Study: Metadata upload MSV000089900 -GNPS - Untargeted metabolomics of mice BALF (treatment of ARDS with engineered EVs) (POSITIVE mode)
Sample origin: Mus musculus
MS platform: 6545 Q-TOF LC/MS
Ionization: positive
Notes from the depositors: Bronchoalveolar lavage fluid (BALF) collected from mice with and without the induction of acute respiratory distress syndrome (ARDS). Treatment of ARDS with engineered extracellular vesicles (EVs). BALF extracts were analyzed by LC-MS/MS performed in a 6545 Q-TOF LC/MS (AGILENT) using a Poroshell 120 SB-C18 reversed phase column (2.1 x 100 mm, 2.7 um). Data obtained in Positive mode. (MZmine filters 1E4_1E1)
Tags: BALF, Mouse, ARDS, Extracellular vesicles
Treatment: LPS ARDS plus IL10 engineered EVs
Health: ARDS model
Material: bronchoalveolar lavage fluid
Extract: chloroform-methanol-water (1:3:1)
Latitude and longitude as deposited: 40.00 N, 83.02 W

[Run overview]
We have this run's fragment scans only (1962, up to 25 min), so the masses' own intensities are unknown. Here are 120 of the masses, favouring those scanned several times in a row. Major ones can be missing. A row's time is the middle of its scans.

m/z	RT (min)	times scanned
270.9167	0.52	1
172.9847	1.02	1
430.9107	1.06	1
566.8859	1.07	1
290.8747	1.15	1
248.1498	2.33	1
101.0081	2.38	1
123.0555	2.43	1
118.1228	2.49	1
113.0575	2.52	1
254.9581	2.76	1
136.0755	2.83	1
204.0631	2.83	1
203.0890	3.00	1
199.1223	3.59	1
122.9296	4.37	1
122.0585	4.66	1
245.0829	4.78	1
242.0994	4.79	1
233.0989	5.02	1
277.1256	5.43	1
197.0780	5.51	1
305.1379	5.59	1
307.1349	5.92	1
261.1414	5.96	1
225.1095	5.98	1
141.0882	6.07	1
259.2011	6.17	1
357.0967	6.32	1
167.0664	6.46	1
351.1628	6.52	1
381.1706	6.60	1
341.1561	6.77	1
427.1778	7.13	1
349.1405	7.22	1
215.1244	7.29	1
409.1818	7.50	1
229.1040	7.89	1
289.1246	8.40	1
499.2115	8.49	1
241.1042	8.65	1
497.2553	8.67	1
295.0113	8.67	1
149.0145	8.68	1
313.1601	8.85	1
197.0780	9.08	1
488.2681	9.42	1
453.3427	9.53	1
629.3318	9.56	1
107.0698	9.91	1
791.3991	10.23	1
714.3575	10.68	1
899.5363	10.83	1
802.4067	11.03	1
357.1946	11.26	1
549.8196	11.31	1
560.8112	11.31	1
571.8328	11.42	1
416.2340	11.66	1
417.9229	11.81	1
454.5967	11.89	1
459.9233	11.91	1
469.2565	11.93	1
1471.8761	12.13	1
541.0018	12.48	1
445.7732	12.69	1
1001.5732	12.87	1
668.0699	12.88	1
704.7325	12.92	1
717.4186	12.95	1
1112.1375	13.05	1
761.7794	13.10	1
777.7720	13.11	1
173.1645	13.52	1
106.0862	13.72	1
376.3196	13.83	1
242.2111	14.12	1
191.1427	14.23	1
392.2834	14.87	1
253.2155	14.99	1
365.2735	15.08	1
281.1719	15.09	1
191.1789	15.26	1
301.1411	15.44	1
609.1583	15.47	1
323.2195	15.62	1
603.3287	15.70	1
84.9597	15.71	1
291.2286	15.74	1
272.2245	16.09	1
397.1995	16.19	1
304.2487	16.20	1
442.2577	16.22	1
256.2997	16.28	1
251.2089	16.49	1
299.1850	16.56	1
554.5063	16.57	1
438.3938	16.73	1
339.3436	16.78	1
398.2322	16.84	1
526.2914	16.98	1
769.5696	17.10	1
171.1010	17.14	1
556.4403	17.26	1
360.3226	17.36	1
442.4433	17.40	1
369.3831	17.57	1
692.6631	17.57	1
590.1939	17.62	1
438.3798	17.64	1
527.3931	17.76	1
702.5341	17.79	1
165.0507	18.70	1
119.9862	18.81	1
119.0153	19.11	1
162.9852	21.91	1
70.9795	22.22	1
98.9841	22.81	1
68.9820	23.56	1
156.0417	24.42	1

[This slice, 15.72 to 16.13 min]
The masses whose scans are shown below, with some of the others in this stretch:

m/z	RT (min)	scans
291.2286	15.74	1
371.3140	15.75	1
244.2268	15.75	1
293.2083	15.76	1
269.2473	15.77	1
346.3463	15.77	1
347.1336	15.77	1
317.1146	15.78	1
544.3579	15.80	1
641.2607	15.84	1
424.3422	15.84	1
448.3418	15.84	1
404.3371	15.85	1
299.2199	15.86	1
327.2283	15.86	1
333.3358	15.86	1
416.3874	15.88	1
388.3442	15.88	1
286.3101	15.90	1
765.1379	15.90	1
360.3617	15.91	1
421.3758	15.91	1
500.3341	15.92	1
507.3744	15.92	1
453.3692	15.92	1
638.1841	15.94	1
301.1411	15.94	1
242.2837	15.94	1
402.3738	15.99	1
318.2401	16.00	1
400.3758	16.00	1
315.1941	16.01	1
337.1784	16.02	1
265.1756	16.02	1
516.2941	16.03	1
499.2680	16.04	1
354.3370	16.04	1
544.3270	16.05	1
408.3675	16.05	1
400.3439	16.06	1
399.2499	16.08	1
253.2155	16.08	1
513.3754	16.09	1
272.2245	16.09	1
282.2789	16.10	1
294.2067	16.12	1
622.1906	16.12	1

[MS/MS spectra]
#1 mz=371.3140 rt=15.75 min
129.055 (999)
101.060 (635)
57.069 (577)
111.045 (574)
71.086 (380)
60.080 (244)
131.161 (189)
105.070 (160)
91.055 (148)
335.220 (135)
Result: Composition C22H43O4+; not identified further. (p = 0.98).
Annotated peaks:
129.055 = C6H9O3+
105.070 = C8H9+
101.060 = C5H9O2+
71.086 = C5H11+
57.069 = C4H9+

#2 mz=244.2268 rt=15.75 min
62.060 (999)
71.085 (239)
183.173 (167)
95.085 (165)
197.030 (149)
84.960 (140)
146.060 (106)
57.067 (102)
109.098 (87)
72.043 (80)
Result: Fragments are those of a N-acylethanolamine. Mass fits NAE 12:0, C14H29NO2, as [M+H]+. Branching and the place of the chain on the backbone are not determined.
Annotated peaks:
183.173 = C12H23O+ (loss of C2H7NO)
95.085 = C7H11+
72.043 = C3H6NO+ (loss of C11H24O)
71.085 = C5H11+ (loss of C9H19NO2)
62.060 = C2H8NO+ (loss of C12H22O)

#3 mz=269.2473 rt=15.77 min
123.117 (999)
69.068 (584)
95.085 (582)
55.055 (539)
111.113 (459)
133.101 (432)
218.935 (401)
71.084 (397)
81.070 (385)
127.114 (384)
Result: Composition C17H33O2+; not identified further. (p = 0.98).
Annotated peaks:
133.101 = C10H13+
123.117 = C9H15+ (loss of C8H18O2)
95.085 = C7H11+ (loss of C10H22O2)
81.070 = C6H9+ (loss of C11H24O2)
71.084 = C5H11+ (loss of C12H22O2)
69.068 = C5H9+
55.055 = C4H7+

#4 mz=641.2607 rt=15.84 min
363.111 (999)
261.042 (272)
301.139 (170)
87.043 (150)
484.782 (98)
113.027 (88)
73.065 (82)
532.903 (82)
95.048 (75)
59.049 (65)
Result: No confident formula. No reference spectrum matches.

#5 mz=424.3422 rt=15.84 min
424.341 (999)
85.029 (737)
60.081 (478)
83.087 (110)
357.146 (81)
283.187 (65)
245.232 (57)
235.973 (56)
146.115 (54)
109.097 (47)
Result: Composition C25H46NO4+; not identified further. (p = 0.96). Class: Fatty Acyls.
Annotated peaks:
424.341 = precursor
283.187 = C16H27O4+ (loss of C9H19N)
85.029 = C4H5O2+
60.081 = C3H10N+

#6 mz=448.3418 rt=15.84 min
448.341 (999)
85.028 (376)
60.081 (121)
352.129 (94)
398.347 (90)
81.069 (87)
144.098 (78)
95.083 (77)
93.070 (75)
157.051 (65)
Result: Fragments are those of a acylcarnitine. Mass fits CAR 20:4, C27H45NO4, as [M+H]+. The chain is known only by its carbons and double bonds.
Annotated peaks:
448.341 = precursor
93.070 = C7H9+
85.028 = C4H5O2+
81.069 = C6H9+
60.081 = C3H10N+

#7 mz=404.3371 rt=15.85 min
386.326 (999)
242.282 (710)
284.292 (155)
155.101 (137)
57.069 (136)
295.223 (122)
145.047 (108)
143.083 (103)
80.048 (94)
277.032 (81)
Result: [M+H]+ of C22H45NO5; a weak lead is 2-(hexadecylamino)-3,4,5,6-tetrahydroxyhexanal, CCCCCCCCCCCCCCCCNC(C=O)C(O)C(O)C(O)CO or something close to it. (p = 0.53).
Annotated peaks:
386.326 = C22H44NO4+ (loss of H2O)
284.292 = C18H38NO+ (loss of C4H8O4)
242.282 = C16H36N+ (loss of C6H10O5)
80.048 = C5H6N+
57.069 = C4H9+
Structure candidates for C22H45NO5 [M+H]+, most likely first:
22% 2-(hexadecylamino)-3,4,5,6-tetrahydroxyhexanal, CCCCCCCCCCCCCCCCNC(C=O)C(O)C(O)C(O)CO
78% other

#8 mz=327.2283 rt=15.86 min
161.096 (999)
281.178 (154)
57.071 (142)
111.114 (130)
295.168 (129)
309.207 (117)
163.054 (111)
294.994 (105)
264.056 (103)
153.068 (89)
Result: Composition C20H32NaO2+; not identified further. This ion alone may not settle the call. (p = 0.95).
Annotated peaks:
161.096 = C11H13O+ (loss of C9H19NaO)

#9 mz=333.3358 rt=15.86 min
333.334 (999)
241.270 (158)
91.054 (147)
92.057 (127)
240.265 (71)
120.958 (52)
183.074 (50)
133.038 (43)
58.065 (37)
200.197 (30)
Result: No confident formula. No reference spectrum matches.

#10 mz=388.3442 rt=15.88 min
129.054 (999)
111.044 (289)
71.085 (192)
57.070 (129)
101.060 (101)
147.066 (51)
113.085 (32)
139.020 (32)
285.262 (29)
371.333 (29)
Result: Likely Di(2-ethylhexyl) adipate, CCCCC(CC)COC(=O)CCCCC(=O)OCC(CC)CCCC (C22H42O4, [M+NH4]+). (p = 0.87). Class: Fatty Acyls.
Annotated peaks:
147.066 = C6H11O4+
129.054 = C6H9O3+
111.044 = C6H7O2+
101.060 = C5H9O2+
71.085 = C5H11+
57.070 = C4H9+ (*CCCC)
Structure candidates for C22H42O4 [M+NH4]+, most likely first:
87% Di(2-ethylhexyl) adipate, CCCCC(CC)COC(=O)CCCCC(=O)OCC(CC)CCCC
13% other

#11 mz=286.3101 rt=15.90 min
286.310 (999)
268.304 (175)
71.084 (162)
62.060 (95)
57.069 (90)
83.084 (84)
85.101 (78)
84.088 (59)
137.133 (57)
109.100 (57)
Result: Composition C18H40NO+; not identified further. This scan alone may not settle the call. (p = 0.91).
Annotated peaks:
286.310 = precursor
137.133 = C10H17+
109.100 = C8H13+
85.101 = C6H13+
83.084 = C6H11+
71.084 = C5H11+
62.060 = C2H8NO+
57.069 = C4H9+

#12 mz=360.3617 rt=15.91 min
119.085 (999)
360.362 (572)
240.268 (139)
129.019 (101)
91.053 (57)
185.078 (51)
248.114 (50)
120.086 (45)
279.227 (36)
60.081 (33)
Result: Composition C25H46N+; not identified further. This scan alone may not settle the call. (p = 0.94).
Annotated peaks:
360.362 = precursor
240.268 = C16H34N+ (loss of C9H12)
119.085 = C9H11+
91.053 = C7H7+

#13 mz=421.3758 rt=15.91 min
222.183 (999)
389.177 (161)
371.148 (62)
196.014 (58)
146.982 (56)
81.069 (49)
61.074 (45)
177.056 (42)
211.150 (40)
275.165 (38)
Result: [2M+Na]+ of C12H25NO; a weak lead is Dodecanamide, CCCCCCCCCCCC(N)=O or something close to it. This ion alone may not settle the call. (p = 0.68).
Annotated peaks:
61.074 = C2H9N2+

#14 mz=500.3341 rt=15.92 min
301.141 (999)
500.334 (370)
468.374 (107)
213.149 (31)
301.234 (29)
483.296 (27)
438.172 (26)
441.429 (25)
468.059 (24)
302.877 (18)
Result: Tentative formulas, best first: C30H46NO5+ 0.22. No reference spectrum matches.

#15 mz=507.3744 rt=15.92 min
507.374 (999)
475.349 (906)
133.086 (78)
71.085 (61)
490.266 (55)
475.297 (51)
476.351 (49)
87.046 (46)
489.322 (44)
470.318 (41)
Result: Neutral losses: CH4O to 475.349. No confident formula. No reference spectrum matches.

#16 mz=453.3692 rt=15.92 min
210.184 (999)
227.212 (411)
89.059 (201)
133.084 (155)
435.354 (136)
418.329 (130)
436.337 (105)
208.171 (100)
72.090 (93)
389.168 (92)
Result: Composition C29H50NaO2+; not identified further. This ion alone may not settle the call. Much of the strong signal is not assigned to this ion.

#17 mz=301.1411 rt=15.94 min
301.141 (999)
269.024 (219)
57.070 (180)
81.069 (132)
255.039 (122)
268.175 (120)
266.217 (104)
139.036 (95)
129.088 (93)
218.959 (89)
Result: Ion formula probably C16H22NaO4+. This scan alone may not settle the call.

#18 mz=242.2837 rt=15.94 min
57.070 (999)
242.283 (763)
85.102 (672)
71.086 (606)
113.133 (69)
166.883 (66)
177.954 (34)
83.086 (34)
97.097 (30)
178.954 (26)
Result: Composition C16H36N+; not identified further. (p = 1.00).
Annotated peaks:
242.283 = precursor
113.133 = C8H17+ (loss of C8H19N)
85.102 = C6H13+ (loss of C10H23N)
71.086 = C5H11+ (loss of C11H25N)
57.070 = C4H9+ (loss of C12H27N)

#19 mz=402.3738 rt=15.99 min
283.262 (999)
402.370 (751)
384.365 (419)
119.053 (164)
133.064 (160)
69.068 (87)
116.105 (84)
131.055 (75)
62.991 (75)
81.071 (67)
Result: No confident formula. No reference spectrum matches.

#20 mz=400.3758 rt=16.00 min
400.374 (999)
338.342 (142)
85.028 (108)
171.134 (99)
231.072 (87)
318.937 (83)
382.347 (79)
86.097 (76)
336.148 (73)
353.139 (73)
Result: No confident formula. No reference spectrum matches.

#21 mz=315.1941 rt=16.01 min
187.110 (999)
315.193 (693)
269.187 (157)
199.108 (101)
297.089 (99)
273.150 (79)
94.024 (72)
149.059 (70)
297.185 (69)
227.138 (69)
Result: [M+H]+ of C20H26O3; a weak lead is CC(C)c1ccc2c(c1)C(=O)CC1C(C)(C(=O)O)CCCC21C or something close to it. (p = 0.60).
Annotated peaks:
315.193 = precursor
297.185 = C20H25O2+ (loss of H2O)
273.150 = C17H21O3+ (loss of C3H6)
269.187 = C19H25O+ (loss of CH2O2)
187.110 = C13H15O+ (loss of C7H12O2)
149.059 = C9H9O2+ (loss of C11H18O)
Structure candidates for C20H26O3 [M+H]+, most likely first:
43% CC(C)c1ccc2c(c1)C(=O)CC1C(C)(C(=O)O)CCCC21C
4% CCc1c(C)ccc2c1C(=O)CC1C(C)(C(=O)O)CCCC21C
53% other

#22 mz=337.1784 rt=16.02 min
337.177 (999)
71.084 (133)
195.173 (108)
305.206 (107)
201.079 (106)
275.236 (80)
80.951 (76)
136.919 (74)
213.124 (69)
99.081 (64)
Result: Comes out with scan 21, and together they fit one molecule, C20H26O3, as [M+H]+ there and [M+Na]+ here. The ion is then C20H26NaO3+.

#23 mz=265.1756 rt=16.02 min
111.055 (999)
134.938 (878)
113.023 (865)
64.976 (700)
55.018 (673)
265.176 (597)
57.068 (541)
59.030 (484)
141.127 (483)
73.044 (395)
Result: No confident formula. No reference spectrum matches.

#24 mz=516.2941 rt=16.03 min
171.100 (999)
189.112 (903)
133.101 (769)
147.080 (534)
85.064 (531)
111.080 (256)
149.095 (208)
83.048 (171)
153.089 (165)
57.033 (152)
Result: Ion C29H42NO7+, likely [M+NH4]+ of C29H38O7; structure open. (p = 0.91).
Annotated peaks:
189.112 = C9H17O4+
171.100 = C9H15O3+
149.095 = C10H13O+
147.080 = C10H11O+
133.101 = C10H13+
111.080 = C7H11O+
85.064 = C5H9O+
83.048 = C5H7O+
57.033 = C3H5O+

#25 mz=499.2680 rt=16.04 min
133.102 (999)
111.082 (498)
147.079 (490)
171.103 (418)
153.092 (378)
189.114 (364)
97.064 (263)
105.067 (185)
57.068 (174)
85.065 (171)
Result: Appears at about the same time as scan 24, and together they fit one molecule, C29H38O7, as [M+NH4]+ there and [M+H]+ here. That would make the ion C29H39O7+.

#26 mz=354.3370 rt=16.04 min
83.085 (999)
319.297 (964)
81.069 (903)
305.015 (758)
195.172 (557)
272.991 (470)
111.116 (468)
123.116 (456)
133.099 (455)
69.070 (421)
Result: Ion formula probably C22H44NO2+. (p = 0.68).
Annotated peaks:
319.297 = C22H39O+ (loss of H2O + NH3)
195.172 = C13H23O+ (loss of C9H21NO)
133.099 = C10H13+
123.116 = C9H15+
111.116 = C8H15+
83.085 = C6H11+
81.069 = C6H9+
69.070 = C5H9+

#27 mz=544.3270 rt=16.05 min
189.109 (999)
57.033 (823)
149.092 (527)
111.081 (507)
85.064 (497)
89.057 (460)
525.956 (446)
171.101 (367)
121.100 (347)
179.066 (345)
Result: No confident formula. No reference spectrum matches.

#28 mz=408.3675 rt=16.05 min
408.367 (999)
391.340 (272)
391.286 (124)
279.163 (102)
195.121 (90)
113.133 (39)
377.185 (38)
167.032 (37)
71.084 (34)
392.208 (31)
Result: [M+NH4]+ of C22H46O5; a weak lead is 2-[2-[2-(2-tetradecoxyethoxy)ethoxy]ethoxy]ethanol, CCCCCCCCCCCCCCOCCOCCOCCOCCO or something close to it. This scan alone may not settle the call. (p = 0.59).
Annotated peaks:
408.367 = precursor
391.340 = C22H47O5+ (loss of NH3)
195.121 = C8H19O5+
113.133 = C8H17+
71.084 = C5H11+

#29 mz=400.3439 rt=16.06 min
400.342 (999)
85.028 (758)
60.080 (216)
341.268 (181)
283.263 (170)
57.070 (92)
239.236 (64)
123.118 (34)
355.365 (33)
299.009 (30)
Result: Composition C23H46NO4+; not identified further. (p = 1.00).
Annotated peaks:
400.342 = precursor
341.268 = C20H37O4+ (loss of C3H9N)
283.263 = C18H35O2+ (loss of C5H11NO2)
239.236 = C16H31O+ (loss of C7H15NO3)
123.118 = C9H15+
85.028 = C4H5O2+
60.080 = C3H10N+
57.070 = C4H9+

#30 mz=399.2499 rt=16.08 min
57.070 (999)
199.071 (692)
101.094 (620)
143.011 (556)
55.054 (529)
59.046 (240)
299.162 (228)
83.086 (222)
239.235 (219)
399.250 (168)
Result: C18H39O7P, seen as [M+H]+; assigned to Tri(butoxyethyl)phosphate, CCCCOCCOP(=O)(OCCOCCCC)OCCOCCCC. (p = 0.93).
Annotated peaks:
399.250 = precursor
299.162 = C12H28O6P+ (*OP(=O)(OCCOCCCC)OCCOCCCC)
239.235 = C16H31O+
199.071 = C6H16O5P+
101.094 = C6H13O+ (*CCOCCCC)
83.086 = C6H11+
57.070 = C4H9+ (*CCCC)
55.054 = C4H7+
Structure candidates for C18H39O7P [M+H]+, most likely first:
93% Tri(butoxyethyl)phosphate, CCCCOCCOP(=O)(OCCOCCCC)OCCOCCCC
7% other

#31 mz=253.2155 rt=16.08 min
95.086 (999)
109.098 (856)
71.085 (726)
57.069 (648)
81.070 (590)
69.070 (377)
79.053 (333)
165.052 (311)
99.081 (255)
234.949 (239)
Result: Ion formula probably C16H29O2+. (p = 0.87).
Annotated peaks:
99.081 = C6H11O+ (loss of C10H18O)
95.086 = C7H11+ (loss of C9H18O2)
81.070 = C6H9+ (loss of C10H20O2)
79.053 = C6H7+ (loss of C10H22O2)
71.085 = C5H11+ (loss of C11H18O2)
69.070 = C5H9+ (loss of C11H20O2)
57.069 = C4H9+ (loss of C12H20O2)

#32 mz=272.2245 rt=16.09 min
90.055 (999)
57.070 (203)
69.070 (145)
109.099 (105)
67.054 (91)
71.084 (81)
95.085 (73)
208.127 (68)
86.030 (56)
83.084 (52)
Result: No confident formula. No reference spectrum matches.

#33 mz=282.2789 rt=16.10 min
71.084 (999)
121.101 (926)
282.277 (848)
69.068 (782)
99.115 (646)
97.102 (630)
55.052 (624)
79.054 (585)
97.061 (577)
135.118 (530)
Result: Composition C18H36NO+; not identified further.

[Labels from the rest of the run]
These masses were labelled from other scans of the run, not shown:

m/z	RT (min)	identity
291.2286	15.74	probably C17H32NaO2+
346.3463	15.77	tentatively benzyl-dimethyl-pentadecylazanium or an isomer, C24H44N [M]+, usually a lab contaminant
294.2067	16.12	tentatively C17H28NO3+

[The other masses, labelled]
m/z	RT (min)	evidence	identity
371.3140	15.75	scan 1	C22H43O4+
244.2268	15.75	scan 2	NAE 12:0, C14H29NO2 [M+H]+
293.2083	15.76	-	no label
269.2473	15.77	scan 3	C17H33O2+
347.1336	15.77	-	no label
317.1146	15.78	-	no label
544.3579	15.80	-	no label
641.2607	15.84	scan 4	no label
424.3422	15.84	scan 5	C25H46NO4+
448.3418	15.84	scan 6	CAR 20:4, C27H45NO4 [M+H]+
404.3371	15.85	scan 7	tentatively 2-(hexadecylamino)-3,4,5,6-tetrahydroxyhexanal or an isomer, C22H45NO5 [M+H]+
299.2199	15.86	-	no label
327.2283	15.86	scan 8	probably C20H32NaO2+
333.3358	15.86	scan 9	no label
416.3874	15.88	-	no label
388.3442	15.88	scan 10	likely Di(2-ethylhexyl) adipate, C22H42O4 [M+NH4]+, usually a lab contaminant
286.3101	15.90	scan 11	probably C18H40NO+
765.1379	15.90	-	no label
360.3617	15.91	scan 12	probably C25H46N+
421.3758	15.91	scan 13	tentatively Dodecanamide or an isomer, C12H25NO [2M+Na]+, usually a lab contaminant
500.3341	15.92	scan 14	no label
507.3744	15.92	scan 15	no label
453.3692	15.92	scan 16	probably C29H50NaO2+ (the spectrum may be mixed)
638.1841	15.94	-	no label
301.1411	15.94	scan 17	tentatively C16H22NaO4+
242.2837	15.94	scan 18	C16H36N+
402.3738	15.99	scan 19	no label
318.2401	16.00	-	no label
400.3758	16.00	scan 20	no label
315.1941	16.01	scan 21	tentatively CC(C)c1ccc2c(c1)C(=O)CC1C(C)(C(=O)O)CCCC21C or an isomer, C20H26O3 [M+H]+
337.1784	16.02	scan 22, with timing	probably [M+Na]+ of the molecule that gives 315.1941 (tentatively CC(C)c1ccc2c(c1)C(=O)CC1C(C)(C(=O)O)CCCC21C or an isomer)
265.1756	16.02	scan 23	no label
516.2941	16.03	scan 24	probably C29H38O7 [M+NH4]+
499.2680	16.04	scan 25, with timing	probably [M+H]+ of the molecule that gives 516.2941 (C29H38O7)
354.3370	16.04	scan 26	tentatively C22H44NO2+
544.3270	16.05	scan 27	no label
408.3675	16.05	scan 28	tentatively 2-[2-[2-(2-tetradecoxyethoxy)ethoxy]ethoxy]ethanol or an isomer, C22H46O5 [M+NH4]+, usually a lab contaminant
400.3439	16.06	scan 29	C23H46NO4+
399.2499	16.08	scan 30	Tri(butoxyethyl)phosphate, C18H39O7P [M+H]+, usually a lab contaminant
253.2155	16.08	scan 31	tentatively C16H29O2+
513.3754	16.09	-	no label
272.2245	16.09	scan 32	no label
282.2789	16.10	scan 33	probably C18H36NO+
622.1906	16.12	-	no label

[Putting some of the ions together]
- At 16.01 min, 2 masses probably come from one molecule, tentatively CC(C)c1ccc2c(c1)C(=O)CC1C(C)(C(=O)O)CCCC21C or an isomer (C20H26O3): 315.1941 [M+H]+ and 337.1784 [M+Na]+.
- At 16.03 min, 2 masses probably come from one molecule, C29H38O7: 516.2941 [M+NH4]+ and 499.2680 [M+H]+.